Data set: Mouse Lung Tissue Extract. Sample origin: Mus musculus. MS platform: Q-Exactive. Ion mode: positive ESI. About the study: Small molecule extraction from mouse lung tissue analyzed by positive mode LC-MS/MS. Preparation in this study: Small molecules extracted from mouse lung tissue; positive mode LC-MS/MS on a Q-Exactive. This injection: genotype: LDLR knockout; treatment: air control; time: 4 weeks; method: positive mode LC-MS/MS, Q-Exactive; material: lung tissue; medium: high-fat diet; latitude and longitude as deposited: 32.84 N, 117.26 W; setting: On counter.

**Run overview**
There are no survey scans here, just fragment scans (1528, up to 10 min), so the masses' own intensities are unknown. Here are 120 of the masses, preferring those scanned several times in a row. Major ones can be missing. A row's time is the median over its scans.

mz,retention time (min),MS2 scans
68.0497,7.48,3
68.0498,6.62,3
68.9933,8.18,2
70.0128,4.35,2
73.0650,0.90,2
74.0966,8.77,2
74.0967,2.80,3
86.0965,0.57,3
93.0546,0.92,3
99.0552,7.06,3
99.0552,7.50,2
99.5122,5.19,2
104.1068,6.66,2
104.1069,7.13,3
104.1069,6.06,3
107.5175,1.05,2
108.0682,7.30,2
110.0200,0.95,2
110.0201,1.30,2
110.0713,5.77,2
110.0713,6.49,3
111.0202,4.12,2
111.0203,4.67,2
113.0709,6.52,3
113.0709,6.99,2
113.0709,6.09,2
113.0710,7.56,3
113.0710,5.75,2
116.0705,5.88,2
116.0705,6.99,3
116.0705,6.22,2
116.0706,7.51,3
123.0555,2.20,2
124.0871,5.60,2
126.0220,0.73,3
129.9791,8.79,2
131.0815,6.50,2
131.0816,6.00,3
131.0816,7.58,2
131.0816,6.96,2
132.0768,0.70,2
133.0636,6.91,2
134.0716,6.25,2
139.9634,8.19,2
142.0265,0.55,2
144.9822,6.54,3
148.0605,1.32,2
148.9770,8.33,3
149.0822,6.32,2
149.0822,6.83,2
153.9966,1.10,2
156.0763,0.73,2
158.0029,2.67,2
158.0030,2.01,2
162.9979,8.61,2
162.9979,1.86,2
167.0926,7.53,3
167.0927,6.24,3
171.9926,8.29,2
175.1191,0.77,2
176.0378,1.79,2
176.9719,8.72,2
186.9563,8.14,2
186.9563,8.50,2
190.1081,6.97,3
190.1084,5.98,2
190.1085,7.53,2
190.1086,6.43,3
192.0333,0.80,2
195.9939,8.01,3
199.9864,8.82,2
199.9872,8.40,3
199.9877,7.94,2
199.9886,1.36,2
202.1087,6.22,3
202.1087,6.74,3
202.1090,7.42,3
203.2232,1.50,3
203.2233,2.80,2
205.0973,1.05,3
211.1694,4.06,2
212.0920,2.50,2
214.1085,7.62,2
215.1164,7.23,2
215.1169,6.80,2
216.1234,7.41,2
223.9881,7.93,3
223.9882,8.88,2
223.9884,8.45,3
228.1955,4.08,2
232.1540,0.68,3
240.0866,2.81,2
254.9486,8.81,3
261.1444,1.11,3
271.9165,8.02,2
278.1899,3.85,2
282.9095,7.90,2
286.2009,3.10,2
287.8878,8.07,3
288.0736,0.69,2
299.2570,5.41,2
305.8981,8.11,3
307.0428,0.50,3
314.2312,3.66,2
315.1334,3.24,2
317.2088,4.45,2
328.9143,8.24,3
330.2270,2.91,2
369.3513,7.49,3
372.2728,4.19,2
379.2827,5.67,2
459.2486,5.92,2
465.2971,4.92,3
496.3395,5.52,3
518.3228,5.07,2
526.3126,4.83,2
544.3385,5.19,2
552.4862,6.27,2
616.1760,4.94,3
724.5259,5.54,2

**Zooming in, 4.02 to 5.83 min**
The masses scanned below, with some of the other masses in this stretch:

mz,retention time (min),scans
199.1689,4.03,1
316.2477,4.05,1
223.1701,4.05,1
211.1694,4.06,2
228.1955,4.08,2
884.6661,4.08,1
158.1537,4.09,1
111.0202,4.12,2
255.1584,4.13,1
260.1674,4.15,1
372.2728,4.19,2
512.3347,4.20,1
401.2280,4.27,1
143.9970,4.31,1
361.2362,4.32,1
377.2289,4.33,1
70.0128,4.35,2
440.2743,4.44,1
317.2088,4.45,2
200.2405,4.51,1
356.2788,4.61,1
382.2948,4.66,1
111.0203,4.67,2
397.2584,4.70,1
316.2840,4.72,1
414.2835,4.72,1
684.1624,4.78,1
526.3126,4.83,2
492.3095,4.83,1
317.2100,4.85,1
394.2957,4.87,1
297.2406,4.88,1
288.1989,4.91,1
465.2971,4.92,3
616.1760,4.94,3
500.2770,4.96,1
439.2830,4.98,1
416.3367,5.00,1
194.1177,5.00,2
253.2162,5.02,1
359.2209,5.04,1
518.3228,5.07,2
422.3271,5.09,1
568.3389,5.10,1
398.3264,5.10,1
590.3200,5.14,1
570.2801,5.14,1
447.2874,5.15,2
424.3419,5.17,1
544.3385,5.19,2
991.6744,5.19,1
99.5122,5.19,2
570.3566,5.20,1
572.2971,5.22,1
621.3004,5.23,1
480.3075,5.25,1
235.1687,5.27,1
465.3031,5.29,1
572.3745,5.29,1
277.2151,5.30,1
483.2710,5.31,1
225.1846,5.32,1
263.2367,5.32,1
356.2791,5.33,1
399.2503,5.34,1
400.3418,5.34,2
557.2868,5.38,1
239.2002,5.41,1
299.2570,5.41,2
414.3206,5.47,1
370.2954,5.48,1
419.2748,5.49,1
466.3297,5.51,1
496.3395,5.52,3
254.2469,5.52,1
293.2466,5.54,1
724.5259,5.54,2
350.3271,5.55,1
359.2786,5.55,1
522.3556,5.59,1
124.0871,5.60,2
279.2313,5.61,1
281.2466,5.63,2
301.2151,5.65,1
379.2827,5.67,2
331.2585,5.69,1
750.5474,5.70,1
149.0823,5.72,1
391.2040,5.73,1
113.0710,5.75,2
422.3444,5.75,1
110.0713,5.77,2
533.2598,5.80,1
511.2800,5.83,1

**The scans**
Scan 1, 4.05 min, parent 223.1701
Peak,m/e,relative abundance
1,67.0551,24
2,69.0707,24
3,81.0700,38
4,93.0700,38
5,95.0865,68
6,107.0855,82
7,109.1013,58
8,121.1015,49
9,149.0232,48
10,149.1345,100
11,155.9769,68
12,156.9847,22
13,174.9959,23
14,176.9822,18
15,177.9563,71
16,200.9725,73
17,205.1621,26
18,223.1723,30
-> Composition C14H23O2+; not identified further.

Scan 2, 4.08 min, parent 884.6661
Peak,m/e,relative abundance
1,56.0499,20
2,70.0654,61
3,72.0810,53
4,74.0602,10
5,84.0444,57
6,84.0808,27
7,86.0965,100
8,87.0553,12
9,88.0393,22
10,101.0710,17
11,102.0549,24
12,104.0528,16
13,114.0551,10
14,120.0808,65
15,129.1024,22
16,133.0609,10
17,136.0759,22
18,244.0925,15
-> By mass alone: 120.0808 C8H10N+, 114.0551 C5H8NO2+, 102.0549 C4H8NO2+, 101.0710 C4H9N2O+, 88.0393 C3H6NO2+, 87.0553 C3H7N2O+, 86.0965 C5H12N+, 84.0808 C5H10N+, 84.0444 C4H6NO+, 74.0602 C3H8NO+, 72.0810 C4H10N+, 70.0654 C4H8N+, 56.0499 C3H6N+. No confident formula. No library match.

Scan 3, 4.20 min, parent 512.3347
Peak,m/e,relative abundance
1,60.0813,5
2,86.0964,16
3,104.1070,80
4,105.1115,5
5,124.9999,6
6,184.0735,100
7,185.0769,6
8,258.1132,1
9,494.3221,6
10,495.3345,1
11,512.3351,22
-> A weak lead: LPC 16:0;O, C24H50NO8P, [M+H]+. (p = 0.99).
Peak formulas, by exact mass:
60.0813: C3H10N+
86.0964: C5H12N+
104.1070: C5H14NO+
124.9999: C2H6O4P+
184.0735: C5H15NO4P+
494.3221: C24H49NO7P+ (H2O lost)
512.3351: C24H51NO8P+ precursor

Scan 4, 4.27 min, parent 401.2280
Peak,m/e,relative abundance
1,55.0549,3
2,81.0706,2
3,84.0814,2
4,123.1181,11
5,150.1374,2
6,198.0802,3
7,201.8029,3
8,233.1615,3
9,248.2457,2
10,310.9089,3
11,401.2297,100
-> By mass alone: 123.1181 C9H15+, 84.0814 C5H10N+, 81.0706 C6H9+, 55.0549 C4H7+. No confident formula. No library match.

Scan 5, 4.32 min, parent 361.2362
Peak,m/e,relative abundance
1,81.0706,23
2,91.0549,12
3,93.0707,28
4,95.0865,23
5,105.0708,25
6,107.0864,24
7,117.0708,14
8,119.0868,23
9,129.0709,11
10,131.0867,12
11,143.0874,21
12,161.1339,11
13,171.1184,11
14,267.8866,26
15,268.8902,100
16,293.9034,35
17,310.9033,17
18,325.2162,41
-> Composition C22H33O4+; not identified further. (p = 0.95).
Peak formulas, by exact mass:
81.0706: C6H9+
91.0549: C7H7+
93.0707: C7H9+
95.0865: C7H11+
105.0708: C8H9+
107.0864: C8H11+
117.0708: C9H9+
119.0868: C9H11+
129.0709: C10H9+
131.0867: C10H11+
325.2162: C22H29O2+ (2 H2O lost)

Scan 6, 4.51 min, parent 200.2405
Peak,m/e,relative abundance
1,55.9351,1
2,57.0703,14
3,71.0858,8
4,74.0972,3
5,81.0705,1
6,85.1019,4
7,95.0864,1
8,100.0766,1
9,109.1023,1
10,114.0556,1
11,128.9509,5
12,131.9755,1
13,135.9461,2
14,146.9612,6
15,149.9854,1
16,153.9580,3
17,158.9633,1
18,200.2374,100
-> No confident formula. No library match.

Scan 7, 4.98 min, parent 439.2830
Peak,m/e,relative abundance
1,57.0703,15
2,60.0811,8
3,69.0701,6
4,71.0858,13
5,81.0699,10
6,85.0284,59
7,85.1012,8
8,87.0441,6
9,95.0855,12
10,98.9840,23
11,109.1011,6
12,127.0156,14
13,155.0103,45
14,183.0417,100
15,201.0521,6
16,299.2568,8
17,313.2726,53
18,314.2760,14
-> [M+H]+ of C21H43O7P; a weak lead is CCCCCCCCCCCCCCCC(=O)OCC(O)COP(=O)(O)OCC or something close to it. (p = 0.52).
Peak formulas, by exact mass:
57.0703: C4H9+
69.0701: C5H9+
71.0858: C5H11+
81.0699: C6H9+
85.0284: C4H5O2+
85.1012: C6H13+
87.0441: C4H7O2+
95.0855: C7H11+
98.9840: H4O4P+
109.1011: C8H13+
127.0156: C2H8O4P+
155.0103: C3H8O5P+
183.0417: C5H12O5P+
201.0521: C5H14O6P+
299.2568: C18H35O3+ (C3H9O4P lost)
313.2726: C19H37O3+ (C2H7O4P lost)
Chance of each structure for C21H43O7P [M+H]+:
CCCCCCCCCCCCCCCC(=O)OCC(O)COP(=O)(O)OCC: 0.37
CCCCCCCCCCCCCCCC(=O)OCC(O)COP(=O)(OC)OC: 0.07
not listed: 0.56

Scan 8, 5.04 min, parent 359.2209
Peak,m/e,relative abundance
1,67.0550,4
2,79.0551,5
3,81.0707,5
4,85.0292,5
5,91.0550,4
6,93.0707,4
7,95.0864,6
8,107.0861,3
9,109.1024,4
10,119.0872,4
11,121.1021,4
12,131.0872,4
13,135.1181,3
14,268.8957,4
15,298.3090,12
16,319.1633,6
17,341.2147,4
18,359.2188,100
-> Tentative composition C20H32NaO4+. (p = 0.71).
Peak formulas, by exact mass:
67.0550: C5H7+
79.0551: C6H7+
81.0707: C6H9+
85.0292: C4H5O2+
91.0550: C7H7+
93.0707: C7H9+
95.0864: C7H11+
107.0861: C8H11+
109.1024: C8H13+
121.1021: C9H13+
135.1181: C10H15+
359.2188: C20H32NaO4+ precursor
Chance of each structure for C20H32O4 [M+Na]+:
Prostaglandin A1, CCCCCC(O)C=CC1C=CC(=O)C1CCCCCCC(=O)O: 0.11
not listed: 0.89

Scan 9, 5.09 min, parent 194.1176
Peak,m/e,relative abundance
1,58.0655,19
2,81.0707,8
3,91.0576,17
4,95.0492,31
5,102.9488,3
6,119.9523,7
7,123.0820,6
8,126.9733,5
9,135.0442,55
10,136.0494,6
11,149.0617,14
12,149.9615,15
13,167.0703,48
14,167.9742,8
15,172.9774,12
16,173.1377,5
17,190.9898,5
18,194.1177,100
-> C11H16NO2+; most likely C11H15NO2 as [M+H]+. No structure assigned.

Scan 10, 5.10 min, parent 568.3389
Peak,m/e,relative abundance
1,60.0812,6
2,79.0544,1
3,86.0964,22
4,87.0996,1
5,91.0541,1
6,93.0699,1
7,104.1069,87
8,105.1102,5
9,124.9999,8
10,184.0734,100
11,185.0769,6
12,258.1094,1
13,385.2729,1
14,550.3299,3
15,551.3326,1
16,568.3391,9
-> lysophosphatidylcholine; LPC 22:6; C30H50NO7P; [M+H]+.
Peak formulas, by exact mass:
60.0812: C3H10N+
86.0964: C5H12N+
104.1069: C5H14NO+
124.9999: C2H6O4P+
184.0734: C5H15NO4P+
568.3391: C30H51NO7P+ precursor

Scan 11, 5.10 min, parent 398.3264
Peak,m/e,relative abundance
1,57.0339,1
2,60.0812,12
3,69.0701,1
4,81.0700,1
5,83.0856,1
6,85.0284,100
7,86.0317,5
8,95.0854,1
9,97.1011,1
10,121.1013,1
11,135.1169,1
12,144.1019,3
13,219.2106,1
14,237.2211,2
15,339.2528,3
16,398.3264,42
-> Tentative composition C23H44NO4+. (p = 0.80).
Peak formulas, by exact mass:
60.0812: C3H10N+
85.0284: C4H5O2+
398.3264: C23H44NO4+ precursor

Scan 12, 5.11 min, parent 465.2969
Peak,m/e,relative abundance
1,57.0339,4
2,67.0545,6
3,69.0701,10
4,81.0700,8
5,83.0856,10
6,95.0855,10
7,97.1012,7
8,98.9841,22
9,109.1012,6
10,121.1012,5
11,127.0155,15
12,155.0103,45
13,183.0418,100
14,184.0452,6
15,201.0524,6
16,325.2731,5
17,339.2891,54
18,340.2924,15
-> [M+H]+ of C23H45O7P; a weak lead is CCCCCCCCC=CCCCCCCCC(=O)OCC(O)COP(=O)(O)OCC or something close to it. (p = 0.52).
Peak formulas, by exact mass:
57.0339: C3H5O+
67.0545: C5H7+
69.0701: C5H9+
81.0700: C6H9+
83.0856: C6H11+
95.0855: C7H11+
97.1012: C7H13+
98.9841: H4O4P+
109.1012: C8H13+
121.1012: C9H13+
127.0155: C2H8O4P+
155.0103: C3H8O5P+
183.0418: C5H12O5P+
201.0524: C5H14O6P+
325.2731: C20H37O3+ (C3H9O4P lost)
339.2891: C21H39O3+ (C2H7O4P lost)
Chance of each structure for C23H45O7P [M+H]+:
CCCCCCCCC=CCCCCCCCC(=O)OCC(O)COP(=O)(O)OCC: 0.46
CCCCCCCCC=CCCCCCCCC(=O)OCC(O)COP(=O)(OC)OC: 0.10
not listed: 0.44

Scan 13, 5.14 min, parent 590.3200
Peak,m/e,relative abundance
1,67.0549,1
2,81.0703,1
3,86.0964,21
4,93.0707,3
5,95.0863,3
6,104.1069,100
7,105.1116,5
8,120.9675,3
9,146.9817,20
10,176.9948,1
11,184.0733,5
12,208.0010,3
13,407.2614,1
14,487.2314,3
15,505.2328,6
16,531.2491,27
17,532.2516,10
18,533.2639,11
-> Comes out with scan 10, and together they fit one molecule, C30H50NO7P, as [M+H]+ there and [M+Na]+ here. A weak lead: LPC 22:6, C30H50NO7P, [M+Na]+. (p = 0.69).
Peak formulas, by exact mass:
86.0964: C5H12N+
104.1069: C5H14NO+
146.9817: C2H5NaO4P+
505.2328: C25H39NaO7P+ (C5H11N lost)
531.2491: C27H41NaO7P+ (C3H9N lost)
533.2639: C27H43NaO7P+ (C3H7N lost)

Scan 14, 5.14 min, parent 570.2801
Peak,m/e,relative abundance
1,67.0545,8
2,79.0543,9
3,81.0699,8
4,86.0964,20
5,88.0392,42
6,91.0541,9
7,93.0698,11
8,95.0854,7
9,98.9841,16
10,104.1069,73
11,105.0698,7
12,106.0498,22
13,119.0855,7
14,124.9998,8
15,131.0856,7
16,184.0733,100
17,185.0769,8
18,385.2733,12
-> A weak lead: LPS 22:6, C28H44NO9P, [M+H]+. (p = 0.63).
Peak formulas, by exact mass:
67.0545: C5H7+
79.0543: C6H7+
81.0699: C6H9+
86.0964: C5H12N+
88.0392: C3H6NO2+
91.0541: C7H7+
93.0698: C7H9+
95.0854: C7H11+
98.9841: H4O4P+
104.1069: C5H14NO+
105.0698: C8H9+
106.0498: C3H8NO3+
119.0855: C9H11+
124.9998: C2H6O4P+
131.0856: C10H11+
184.0733: C5H15NO4P+

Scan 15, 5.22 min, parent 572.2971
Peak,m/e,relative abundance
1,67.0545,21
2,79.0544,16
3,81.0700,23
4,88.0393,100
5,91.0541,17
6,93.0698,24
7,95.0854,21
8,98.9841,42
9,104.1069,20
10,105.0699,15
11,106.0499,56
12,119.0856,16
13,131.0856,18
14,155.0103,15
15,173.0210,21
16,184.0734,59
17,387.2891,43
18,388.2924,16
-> Likely the lipid LPS 22:5 (C28H46NO9P, [M+H]+). (p = 0.71).
Peak formulas, by exact mass:
67.0545: C5H7+
79.0544: C6H7+
81.0700: C6H9+
88.0393: C3H6NO2+
91.0541: C7H7+
93.0698: C7H9+
95.0854: C7H11+
98.9841: H4O4P+
104.1069: C5H14NO+
105.0699: C8H9+
106.0499: C3H8NO3+
119.0856: C9H11+
131.0856: C10H11+
155.0103: C3H8O5P+
173.0210: C3H10O6P+
184.0734: C5H15NO4P+
387.2891: C25H39O3+ (C3H8NO6P lost)

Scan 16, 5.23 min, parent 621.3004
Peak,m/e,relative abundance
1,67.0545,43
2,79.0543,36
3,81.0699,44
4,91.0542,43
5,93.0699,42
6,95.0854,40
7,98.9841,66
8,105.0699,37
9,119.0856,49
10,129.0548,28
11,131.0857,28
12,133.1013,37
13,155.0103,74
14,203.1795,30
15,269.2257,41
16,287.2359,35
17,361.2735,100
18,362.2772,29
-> A weak lead: LPI 20:4, C29H49O12P, [M+H]+. (p = 0.64).
Peak formulas, by exact mass:
67.0545: C5H7+
79.0543: C6H7+
81.0699: C6H9+
91.0542: C7H7+
93.0699: C7H9+
95.0854: C7H11+
98.9841: H4O4P+
105.0699: C8H9+
119.0856: C9H11+
129.0548: C6H9O3+
131.0857: C10H11+
133.1013: C10H13+
155.0103: C3H8O5P+
203.1795: C15H23+
269.2257: C20H29+
287.2359: C20H31O+
361.2735: C23H37O3+

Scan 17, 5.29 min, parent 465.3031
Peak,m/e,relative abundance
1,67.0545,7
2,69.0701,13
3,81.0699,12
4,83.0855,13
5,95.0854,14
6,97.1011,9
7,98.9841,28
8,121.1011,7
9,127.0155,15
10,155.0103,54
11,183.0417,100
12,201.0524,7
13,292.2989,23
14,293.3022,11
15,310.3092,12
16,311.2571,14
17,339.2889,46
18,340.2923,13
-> By mass alone: 121.1011 C9H13+, 97.1011 C7H13+, 95.0854 C7H11+, 83.0855 C6H11+, 81.0699 C6H9+, 69.0701 C5H9+, 67.0545 C5H7+. No confident formula. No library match.

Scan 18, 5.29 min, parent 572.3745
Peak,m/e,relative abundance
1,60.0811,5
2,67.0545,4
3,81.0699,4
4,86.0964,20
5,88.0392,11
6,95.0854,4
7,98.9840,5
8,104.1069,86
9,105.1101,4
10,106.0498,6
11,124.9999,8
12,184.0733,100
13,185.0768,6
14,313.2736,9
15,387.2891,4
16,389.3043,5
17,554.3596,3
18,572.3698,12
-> C30H54NO7P, [M+H]+: LPC 22:4 or an isomer (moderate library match).
Peak formulas, by exact mass:
104.1069: C5H14NO+
124.9999: C2H6O4P+
184.0733: C5H15NO4P+
389.3043: C25H41O3+ (C5H14NO4P lost)
554.3596: C30H53NO6P+ (H2O lost)
572.3698: C30H55NO7P+ precursor

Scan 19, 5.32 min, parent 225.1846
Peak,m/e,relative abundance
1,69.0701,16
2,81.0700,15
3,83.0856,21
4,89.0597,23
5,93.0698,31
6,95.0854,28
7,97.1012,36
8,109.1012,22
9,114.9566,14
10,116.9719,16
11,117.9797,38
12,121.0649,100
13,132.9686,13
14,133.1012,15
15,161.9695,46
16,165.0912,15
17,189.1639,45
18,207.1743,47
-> Composition C14H25O2+; not identified further. (p = 0.99).
Peak formulas, by exact mass:
69.0701: C5H9+ (C9H16O2 lost)
81.0700: C6H9+ (C8H16O2 lost)
83.0856: C6H11+ (C8H14O2 lost)
93.0698: C7H9+ (C7H16O2 lost)
95.0854: C7H11+ (C7H14O2 lost)
97.1012: C7H13+ (C7H12O2 lost)
109.1012: C8H13+ (C6H12O2 lost)
121.0649: C8H9O+
189.1639: C14H21+ (2 H2O lost)
207.1743: C14H23O+ (H2O lost)

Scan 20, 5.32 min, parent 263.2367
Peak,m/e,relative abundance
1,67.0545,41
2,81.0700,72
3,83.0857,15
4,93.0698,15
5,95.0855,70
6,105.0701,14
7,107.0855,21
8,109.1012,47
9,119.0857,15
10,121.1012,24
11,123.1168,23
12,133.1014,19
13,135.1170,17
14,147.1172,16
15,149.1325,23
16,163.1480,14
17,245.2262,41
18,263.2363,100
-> Composition C18H31O+; not identified further. (p = 1.00).
Peak formulas, by exact mass:
67.0545: C5H7+ (C13H24O lost)
81.0700: C6H9+ (C12H22O lost)
83.0857: C6H11+ (C12H20O lost)
93.0698: C7H9+ (C11H22O lost)
95.0855: C7H11+ (C11H20O lost)
105.0701: C8H9+ (C10H22O lost)
107.0855: C8H11+ (C10H20O lost)
109.1012: C8H13+ (C10H18O lost)
119.0857: C9H11+ (C9H20O lost)
121.1012: C9H13+ (C9H18O lost)
123.1168: C9H15+ (C9H16O lost)
133.1014: C10H13+ (C8H18O lost)
135.1170: C10H15+ (C8H16O lost)
147.1172: C11H15+ (C7H16O lost)
149.1325: C11H17+ (C7H14O lost)
163.1480: C12H19+ (C6H12O lost)
245.2262: C18H29+ (H2O lost)
263.2363: C18H31O+ precursor

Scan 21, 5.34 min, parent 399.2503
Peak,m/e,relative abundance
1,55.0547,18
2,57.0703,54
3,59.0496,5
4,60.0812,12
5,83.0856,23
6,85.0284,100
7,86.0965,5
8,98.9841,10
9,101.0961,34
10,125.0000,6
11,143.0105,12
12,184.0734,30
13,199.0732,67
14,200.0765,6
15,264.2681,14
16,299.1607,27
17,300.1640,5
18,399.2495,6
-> Best formula C19H32N6O2 as [M+Na]+; not identified further.
Peak formulas, by exact mass:
55.0547: C4H7+
57.0703: C4H9+
59.0496: C3H7O+
60.0812: C3H10N+
83.0856: C6H11+
85.0284: C4H5O2+
86.0965: C5H12N+
101.0961: C6H13O+
143.0105: C7H4NaO2+
399.2495: C19H32N6NaO2+ precursor

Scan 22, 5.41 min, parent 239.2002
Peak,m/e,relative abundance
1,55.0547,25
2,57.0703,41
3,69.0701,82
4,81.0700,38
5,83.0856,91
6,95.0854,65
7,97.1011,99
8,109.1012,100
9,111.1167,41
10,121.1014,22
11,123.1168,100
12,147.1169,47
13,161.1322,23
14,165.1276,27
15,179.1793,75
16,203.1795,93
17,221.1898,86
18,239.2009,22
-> Composition C15H27O2+; not identified further. (p = 0.99).
Peak formulas, by exact mass:
55.0547: C4H7+ (C11H20O2 lost)
57.0703: C4H9+ (C11H18O2 lost)
69.0701: C5H9+ (C10H18O2 lost)
81.0700: C6H9+ (C9H18O2 lost)
83.0856: C6H11+ (C9H16O2 lost)
95.0854: C7H11+ (C8H16O2 lost)
97.1011: C7H13+ (C8H14O2 lost)
109.1012: C8H13+ (C7H14O2 lost)
111.1167: C8H15+ (C7H12O2 lost)
121.1014: C9H13+ (C6H14O2 lost)
123.1168: C9H15+ (C6H12O2 lost)
161.1322: C12H17+
165.1276: C11H17O+ (C4H10O lost)
179.1793: C13H23+ (C2H4O2 lost)
203.1795: C15H23+ (2 H2O lost)
221.1898: C15H25O+ (H2O lost)
239.2009: C15H27O2+ precursor

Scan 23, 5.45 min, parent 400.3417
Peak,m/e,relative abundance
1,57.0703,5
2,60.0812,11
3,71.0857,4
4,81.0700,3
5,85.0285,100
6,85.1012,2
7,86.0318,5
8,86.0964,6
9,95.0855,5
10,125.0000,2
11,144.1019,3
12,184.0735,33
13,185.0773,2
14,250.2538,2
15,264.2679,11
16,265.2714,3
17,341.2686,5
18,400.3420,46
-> CAR 16:0, C23H45NO4, [M+H]+; acylcarnitine by its class-specific fragments.
Peak formulas, by exact mass:
57.0703: C4H9+
60.0812: C3H10N+
85.0285: C4H5O2+
86.0964: C5H12N+
95.0855: C7H11+
264.2679: C18H34N+ (C5H12O4 lost)
341.2686: C20H37O4+ (C3H9N lost)
400.3420: C23H46NO4+ precursor

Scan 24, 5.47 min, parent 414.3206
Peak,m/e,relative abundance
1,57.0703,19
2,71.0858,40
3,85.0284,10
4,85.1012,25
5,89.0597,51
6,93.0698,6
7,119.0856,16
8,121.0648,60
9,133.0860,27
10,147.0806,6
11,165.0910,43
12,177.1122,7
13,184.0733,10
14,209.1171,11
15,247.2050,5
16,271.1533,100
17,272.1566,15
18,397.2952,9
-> [M+NH4]+ of C23H40O5; a weak lead is nonoxynol 4, CCCCCCCCCc1ccc(OCCOCCOCCOCCO)cc1 or something close to it. (p = 0.51).
Peak formulas, by exact mass:
57.0703: C4H9+
71.0858: C5H11+
85.0284: C4H5O2+
85.1012: C6H13+
93.0698: C7H9+
119.0856: C9H11+
121.0648: C8H9O+
147.0806: C10H11O+
165.0910: C10H13O2+
209.1171: C12H17O3+
271.1533: C14H23O5+ (C9H21N lost)
397.2952: C23H41O5+ (NH3 lost)

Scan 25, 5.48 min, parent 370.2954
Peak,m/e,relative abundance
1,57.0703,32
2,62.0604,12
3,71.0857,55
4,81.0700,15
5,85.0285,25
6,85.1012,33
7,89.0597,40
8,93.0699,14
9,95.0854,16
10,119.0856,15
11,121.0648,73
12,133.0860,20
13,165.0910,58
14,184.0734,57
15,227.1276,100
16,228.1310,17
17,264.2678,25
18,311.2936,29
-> The ion is best explained as C21H40NO4+.
Peak formulas, by exact mass:
57.0703: C4H9+
71.0857: C5H11+
81.0700: C6H9+
85.0285: C4H5O2+
85.1012: C6H13+
93.0699: C7H9+
95.0854: C7H11+
119.0856: C9H11+
121.0648: C8H9O+
165.0910: C10H13O2+
227.1276: C12H19O4+ (C9H21N lost)
264.2678: C18H34N+ (C3H6O4 lost)
311.2936: C20H39O2+ (CHNO2 lost)

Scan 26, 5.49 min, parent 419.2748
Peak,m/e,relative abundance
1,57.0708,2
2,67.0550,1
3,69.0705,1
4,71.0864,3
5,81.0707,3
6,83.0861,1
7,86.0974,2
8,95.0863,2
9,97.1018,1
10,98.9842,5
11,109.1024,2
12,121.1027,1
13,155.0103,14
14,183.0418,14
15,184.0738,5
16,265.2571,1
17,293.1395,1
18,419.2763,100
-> Appears at about the same time as scan 24, and together they fit one molecule, C23H40O5, as [M+NH4]+ there and [M+Na]+ here. Going by this scan only: By mass alone: 109.1024 C8H13+, 97.1018 C7H13+, 95.0863 C7H11+, 86.0974 C5H12N+, 83.0861 C6H11+, 81.0707 C6H9+, 71.0864 C5H11+, 69.0705 C5H9+, 67.0550 C5H7+, 57.0708 C4H9+. No confident formula. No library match.

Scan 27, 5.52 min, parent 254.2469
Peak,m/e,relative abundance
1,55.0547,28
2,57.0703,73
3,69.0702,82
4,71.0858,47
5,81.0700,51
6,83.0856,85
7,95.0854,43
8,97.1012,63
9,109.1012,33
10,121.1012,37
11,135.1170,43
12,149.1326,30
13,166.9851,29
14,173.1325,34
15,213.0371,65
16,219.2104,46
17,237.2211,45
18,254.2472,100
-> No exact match. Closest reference: 16-hydroxypalmitic acid, O=C(O)CCCCCCCCCCCCCCCO ([M+H-H2O]+ 255.2319), shifted by -0.9840 (+HN -O). (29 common, 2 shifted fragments) Ion formula C16H32NO+. Likely change: O replaced by NH (such as acid to amide). The scaffold is a hypothesis.
Peak formulas, by exact mass:
55.0547: C4H7+ (C12H25NO lost)
57.0703: C4H9+ (C12H23NO lost)
69.0702: C5H9+ (C11H23NO lost)
71.0858: C5H11+ (C11H21NO lost)
81.0700: C6H9+ (C10H23NO lost)
83.0856: C6H11+ (C10H21NO lost)
95.0854: C7H11+ (C9H21NO lost)
97.1012: C7H13+ (C9H19NO lost)
109.1012: C8H13+ (C8H19NO lost)
121.1012: C9H13+
135.1170: C10H15+
219.2104: C16H27+ (H2O + NH3 lost)
237.2211: C16H29O+ (NH3 lost)
254.2472: C16H32NO+ precursor

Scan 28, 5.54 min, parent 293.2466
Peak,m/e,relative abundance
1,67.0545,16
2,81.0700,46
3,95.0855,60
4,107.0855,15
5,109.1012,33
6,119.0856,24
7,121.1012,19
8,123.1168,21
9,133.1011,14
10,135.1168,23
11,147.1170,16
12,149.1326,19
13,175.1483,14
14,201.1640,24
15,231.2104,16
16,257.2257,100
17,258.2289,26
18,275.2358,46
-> C19H33O2+; most likely C19H32O2 as [M+H]+. No structure assigned. (p = 0.83).
Peak formulas, by exact mass:
67.0545: C5H7+
81.0700: C6H9+
95.0855: C7H11+ (C12H22O2 lost)
107.0855: C8H11+ (C11H22O2 lost)
109.1012: C8H13+ (C11H20O2 lost)
119.0856: C9H11+ (C10H22O2 lost)
121.1012: C9H13+ (C10H20O2 lost)
123.1168: C9H15+ (C10H18O2 lost)
133.1011: C10H13+ (C9H20O2 lost)
135.1168: C10H15+ (C9H18O2 lost)
147.1170: C11H15+ (C8H18O2 lost)
149.1326: C11H17+ (C8H16O2 lost)
175.1483: C13H19+ (C6H14O2 lost)
231.2104: C17H27+ (C2H6O2 lost)
257.2257: C19H29+ (2 H2O lost)
275.2358: C19H31O+ (H2O lost)

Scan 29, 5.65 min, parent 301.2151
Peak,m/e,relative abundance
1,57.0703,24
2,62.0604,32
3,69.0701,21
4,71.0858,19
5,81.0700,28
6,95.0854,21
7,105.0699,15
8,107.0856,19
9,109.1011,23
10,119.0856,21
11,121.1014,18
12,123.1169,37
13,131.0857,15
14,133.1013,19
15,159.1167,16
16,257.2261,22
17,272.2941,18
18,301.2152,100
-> Tentative composition C20H29O2+. (p = 0.84).
Peak formulas, by exact mass:
57.0703: C4H9+
69.0701: C5H9+
71.0858: C5H11+
81.0700: C6H9+
95.0854: C7H11+
105.0699: C8H9+ (C12H20O2 lost)
107.0856: C8H11+ (C12H18O2 lost)
109.1011: C8H13+ (C12H16O2 lost)
119.0856: C9H11+ (C11H18O2 lost)
121.1014: C9H13+ (C11H16O2 lost)
123.1169: C9H15+ (C11H14O2 lost)
131.0857: C10H11+ (C10H18O2 lost)
133.1013: C10H13+ (C10H16O2 lost)
159.1167: C12H15+ (C8H14O2 lost)
257.2261: C19H29+ (CO2 lost)
301.2152: C20H29O2+ precursor

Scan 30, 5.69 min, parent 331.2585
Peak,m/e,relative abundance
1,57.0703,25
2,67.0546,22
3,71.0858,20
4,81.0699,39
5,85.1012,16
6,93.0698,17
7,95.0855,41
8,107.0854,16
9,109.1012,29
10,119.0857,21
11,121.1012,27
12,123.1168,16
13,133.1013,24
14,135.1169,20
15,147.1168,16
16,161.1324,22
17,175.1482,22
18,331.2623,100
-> Formula C20H36O2 ([M+Na]+), rings plus double bonds: 3. No structure assigned.
Peak formulas, by exact mass:
57.0703: C4H9+
67.0546: C5H7+
71.0858: C5H11+
81.0699: C6H9+
85.1012: C6H13+
93.0698: C7H9+
95.0855: C7H11+
107.0854: C8H11+
109.1012: C8H13+
119.0857: C9H11+
121.1012: C9H13+
123.1168: C9H15+
133.1013: C10H13+
135.1169: C10H15+ (C10H21NaO2 lost)
147.1168: C11H15+
161.1324: C12H17+
175.1482: C13H19+
331.2623: C20H36NaO2+ precursor

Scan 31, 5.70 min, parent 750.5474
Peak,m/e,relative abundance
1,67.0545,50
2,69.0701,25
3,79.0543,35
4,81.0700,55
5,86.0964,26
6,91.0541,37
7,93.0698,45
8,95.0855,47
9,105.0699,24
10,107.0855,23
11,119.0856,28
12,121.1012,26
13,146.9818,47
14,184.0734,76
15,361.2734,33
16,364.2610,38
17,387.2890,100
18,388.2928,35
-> Composition C43H77NO7P+; not identified further. (p = 0.96).
Peak formulas, by exact mass:
67.0545: C5H7+
69.0701: C5H9+
79.0543: C6H7+
81.0700: C6H9+
86.0964: C5H12N+
91.0541: C7H7+
93.0698: C7H9+
95.0855: C7H11+
105.0699: C8H9+
107.0855: C8H11+
119.0856: C9H11+
121.1012: C9H13+
184.0734: C5H15NO4P+
361.2734: C23H37O3+
387.2890: C25H39O3+

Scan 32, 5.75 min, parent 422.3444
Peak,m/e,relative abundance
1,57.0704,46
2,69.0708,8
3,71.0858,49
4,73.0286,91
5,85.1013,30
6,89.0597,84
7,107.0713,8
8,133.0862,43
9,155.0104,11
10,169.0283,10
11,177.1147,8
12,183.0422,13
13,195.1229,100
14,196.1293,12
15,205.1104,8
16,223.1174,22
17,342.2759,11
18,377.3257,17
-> C22H48NO6+; most likely C22H44O6 as [M+NH4]+. No structure assigned. (p = 0.92).
Peak formulas, by exact mass:
57.0704: C4H9+
69.0708: C5H9+
71.0858: C5H11+
73.0286: C3H5O2+
85.1013: C6H13+
107.0713: C4H11O3+
195.1229: C8H19O5+
223.1174: C9H19O6+ (C13H29N lost)
377.3257: C21H45O5+ (CH3NO lost)
Chance of each structure for C22H44O6 [M+NH4]+:
CCCCCCCCCCCCCOCCOCCOCCOCCOC=O (in silico): 0.20
not listed: 0.80

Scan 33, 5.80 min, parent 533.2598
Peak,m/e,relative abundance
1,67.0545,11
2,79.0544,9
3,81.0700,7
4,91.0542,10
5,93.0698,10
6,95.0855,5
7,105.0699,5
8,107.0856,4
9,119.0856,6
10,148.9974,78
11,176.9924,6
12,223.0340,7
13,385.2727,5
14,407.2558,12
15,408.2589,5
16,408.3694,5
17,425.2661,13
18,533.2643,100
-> C27H43NaO7P+; most likely C27H43O7P as [M+Na]+. No structure assigned. (p = 0.88). Likely class: Glycerophospholipids.
Peak formulas, by exact mass:
67.0545: C5H7+
79.0544: C6H7+
81.0700: C6H9+
91.0542: C7H7+
93.0698: C7H9+
95.0855: C7H11+
105.0699: C8H9+
107.0856: C8H11+
119.0856: C9H11+
148.9974: C2H7NaO4P+
176.9924: C3H7NaO5P+
223.0340: C5H13NaO6P+
533.2643: C27H43NaO7P+ precursor
Chance of each structure for C27H43O7P [M+Na]+:
CCC=CCC=CCC=CCC=CCC=CCC=CCCC(=O)OCC(O)COP(=O)(O)OCC (in silico): 0.19
CCC=CCC=CCC=CCC=CCC=CCC=CCCC(=O)OCC(O)COP(=O)(OC)OC: 0.03
not listed: 0.78

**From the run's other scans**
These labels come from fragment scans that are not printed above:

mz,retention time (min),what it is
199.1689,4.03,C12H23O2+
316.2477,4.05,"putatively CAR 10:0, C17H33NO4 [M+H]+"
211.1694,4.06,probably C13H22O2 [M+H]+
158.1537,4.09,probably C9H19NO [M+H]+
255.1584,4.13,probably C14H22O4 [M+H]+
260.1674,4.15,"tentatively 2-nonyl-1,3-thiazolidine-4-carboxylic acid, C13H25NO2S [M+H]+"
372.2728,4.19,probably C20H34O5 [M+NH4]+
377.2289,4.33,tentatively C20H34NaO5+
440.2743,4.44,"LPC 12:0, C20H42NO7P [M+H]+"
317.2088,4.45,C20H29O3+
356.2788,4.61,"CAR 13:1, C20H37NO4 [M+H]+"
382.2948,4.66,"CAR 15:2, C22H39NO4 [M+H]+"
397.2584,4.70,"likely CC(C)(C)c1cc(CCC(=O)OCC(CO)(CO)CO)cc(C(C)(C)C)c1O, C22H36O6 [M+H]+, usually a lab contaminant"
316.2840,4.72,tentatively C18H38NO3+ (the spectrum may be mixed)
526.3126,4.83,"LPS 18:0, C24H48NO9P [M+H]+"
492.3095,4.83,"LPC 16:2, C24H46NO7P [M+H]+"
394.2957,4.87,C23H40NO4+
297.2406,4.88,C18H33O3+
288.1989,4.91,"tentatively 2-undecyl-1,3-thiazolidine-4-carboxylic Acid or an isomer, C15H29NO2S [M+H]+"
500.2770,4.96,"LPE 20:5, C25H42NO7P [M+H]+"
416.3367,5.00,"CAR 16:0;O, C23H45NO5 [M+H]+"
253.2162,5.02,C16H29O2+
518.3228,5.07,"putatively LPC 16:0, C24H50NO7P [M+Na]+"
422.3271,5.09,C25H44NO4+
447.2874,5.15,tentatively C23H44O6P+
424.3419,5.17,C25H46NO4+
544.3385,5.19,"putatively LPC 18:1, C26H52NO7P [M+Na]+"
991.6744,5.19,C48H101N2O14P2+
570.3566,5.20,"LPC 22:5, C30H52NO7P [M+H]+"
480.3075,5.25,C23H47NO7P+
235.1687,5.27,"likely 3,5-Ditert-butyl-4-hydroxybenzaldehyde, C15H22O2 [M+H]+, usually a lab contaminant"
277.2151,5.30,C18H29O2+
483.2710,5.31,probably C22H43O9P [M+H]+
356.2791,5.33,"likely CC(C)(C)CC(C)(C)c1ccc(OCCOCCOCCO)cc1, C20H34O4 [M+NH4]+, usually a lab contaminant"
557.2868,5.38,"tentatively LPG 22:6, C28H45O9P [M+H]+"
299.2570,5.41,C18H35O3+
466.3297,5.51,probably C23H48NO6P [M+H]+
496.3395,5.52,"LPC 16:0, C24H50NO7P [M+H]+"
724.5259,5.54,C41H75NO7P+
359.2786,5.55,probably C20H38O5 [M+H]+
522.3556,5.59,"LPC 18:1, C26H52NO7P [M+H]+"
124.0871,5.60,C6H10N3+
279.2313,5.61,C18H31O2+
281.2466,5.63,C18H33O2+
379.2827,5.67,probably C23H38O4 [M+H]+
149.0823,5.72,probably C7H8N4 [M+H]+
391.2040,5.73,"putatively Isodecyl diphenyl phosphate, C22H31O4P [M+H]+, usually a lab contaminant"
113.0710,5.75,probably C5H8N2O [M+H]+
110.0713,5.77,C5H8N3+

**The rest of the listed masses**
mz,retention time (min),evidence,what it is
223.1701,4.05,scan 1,probably C14H23O2+
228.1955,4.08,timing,probably [M+NH4]+ of the molecule that gives 211.1694 (C13H22O2)
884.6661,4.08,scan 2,unlabelled
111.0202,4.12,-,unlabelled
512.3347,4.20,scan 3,"tentatively LPC 16:0;O, C24H50NO8P [M+H]+"
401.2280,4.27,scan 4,unlabelled
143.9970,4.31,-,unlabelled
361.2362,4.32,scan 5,C22H33O4+
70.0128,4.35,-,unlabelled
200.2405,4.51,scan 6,unlabelled
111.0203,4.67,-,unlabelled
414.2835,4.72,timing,"probably [M+NH4]+ of the molecule that gives 397.2584 (C22H36O6), usually a lab contaminant"
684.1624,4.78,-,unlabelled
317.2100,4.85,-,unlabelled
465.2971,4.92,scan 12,"tentatively CCCCCCCCC=CCCCCCCCC(=O)OCC(O)COP(=O)(O)OCC or an isomer, C23H45O7P [M+H]+"
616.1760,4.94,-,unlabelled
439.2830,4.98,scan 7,"tentatively CCCCCCCCCCCCCCCC(=O)OCC(O)COP(=O)(O)OCC or an isomer, C21H43O7P [M+H]+"
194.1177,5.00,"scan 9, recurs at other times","probably C11H15NO2 [M+H]+ (perhaps background, or a peak's tail)"
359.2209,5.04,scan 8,tentatively C20H32NaO4+
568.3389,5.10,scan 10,"LPC 22:6, C30H50NO7P [M+H]+"
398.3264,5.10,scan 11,tentatively C23H44NO4+
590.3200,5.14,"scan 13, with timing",probably [M+Na]+ of the molecule that gives 568.3389 (LPC 22:6)
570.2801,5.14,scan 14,"tentatively LPS 22:6, C28H44NO9P [M+H]+"
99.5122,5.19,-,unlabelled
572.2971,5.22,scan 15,"likely LPS 22:5, C28H46NO9P [M+H]+"
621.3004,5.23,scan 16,"tentatively LPI 20:4, C29H49O12P [M+H]+"
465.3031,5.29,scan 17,unlabelled
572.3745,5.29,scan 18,"tentatively LPC 22:4 or an isomer, C30H54NO7P [M+H]+"
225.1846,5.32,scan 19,C14H25O2+
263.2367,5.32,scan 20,C18H31O+
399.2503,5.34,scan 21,probably C19H32N6O2 [M+Na]+
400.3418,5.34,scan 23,"CAR 16:0, C23H45NO4 [M+H]+"
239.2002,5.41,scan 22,C15H27O2+
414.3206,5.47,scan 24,"tentatively nonoxynol 4 or an isomer, C23H40O5 [M+NH4]+, usually a lab contaminant"
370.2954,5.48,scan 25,C21H40NO4+
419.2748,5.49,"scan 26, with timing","probably [M+Na]+ of the molecule that gives 414.3206 (tentatively nonoxynol 4 or an isomer), usually a lab contaminant"
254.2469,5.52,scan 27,C16H32NO+
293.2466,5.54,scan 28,probably C19H32O2 [M+H]+
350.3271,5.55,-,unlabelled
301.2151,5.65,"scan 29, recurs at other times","tentatively C20H29O2+ (perhaps background, or a peak's tail)"
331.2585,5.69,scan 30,probably C20H36O2 [M+Na]+
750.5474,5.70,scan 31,C43H77NO7P+
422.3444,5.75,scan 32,probably C22H44O6 [M+NH4]+
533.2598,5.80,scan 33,probably C27H43O7P [M+Na]+
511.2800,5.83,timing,probably [M+H]+ of the molecule that gives 533.2598 (C27H43O7P)

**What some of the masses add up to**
- At 4.06 min, 2 masses probably come from one molecule, C13H22O2: 211.1694 [M+H]+ and 228.1955 [M+NH4]+.
- At 4.70 min, 2 masses probably come from one molecule, likely CC(C)(C)c1cc(CCC(=O)OCC(CO)(CO)CO)cc(C(C)(C)C)c1O (C22H36O6), usually a lab contaminant: 397.2584 [M+H]+ and 414.2835 [M+NH4]+.
- At 5.10 min, 2 masses probably come from one molecule, LPC 22:6 (C30H50NO7P): 568.3389 [M+H]+ and 590.3200 [M+Na]+.
- At 5.47 min, 2 masses probably come from one molecule, tentatively nonoxynol 4 or an isomer (C23H40O5), usually a lab contaminant: 414.3206 [M+NH4]+ and 419.2748 [M+Na]+.
- At 5.80 min, 2 masses probably come from one molecule, C27H43O7P: 533.2598 [M+Na]+ and 511.2800 [M+H]+.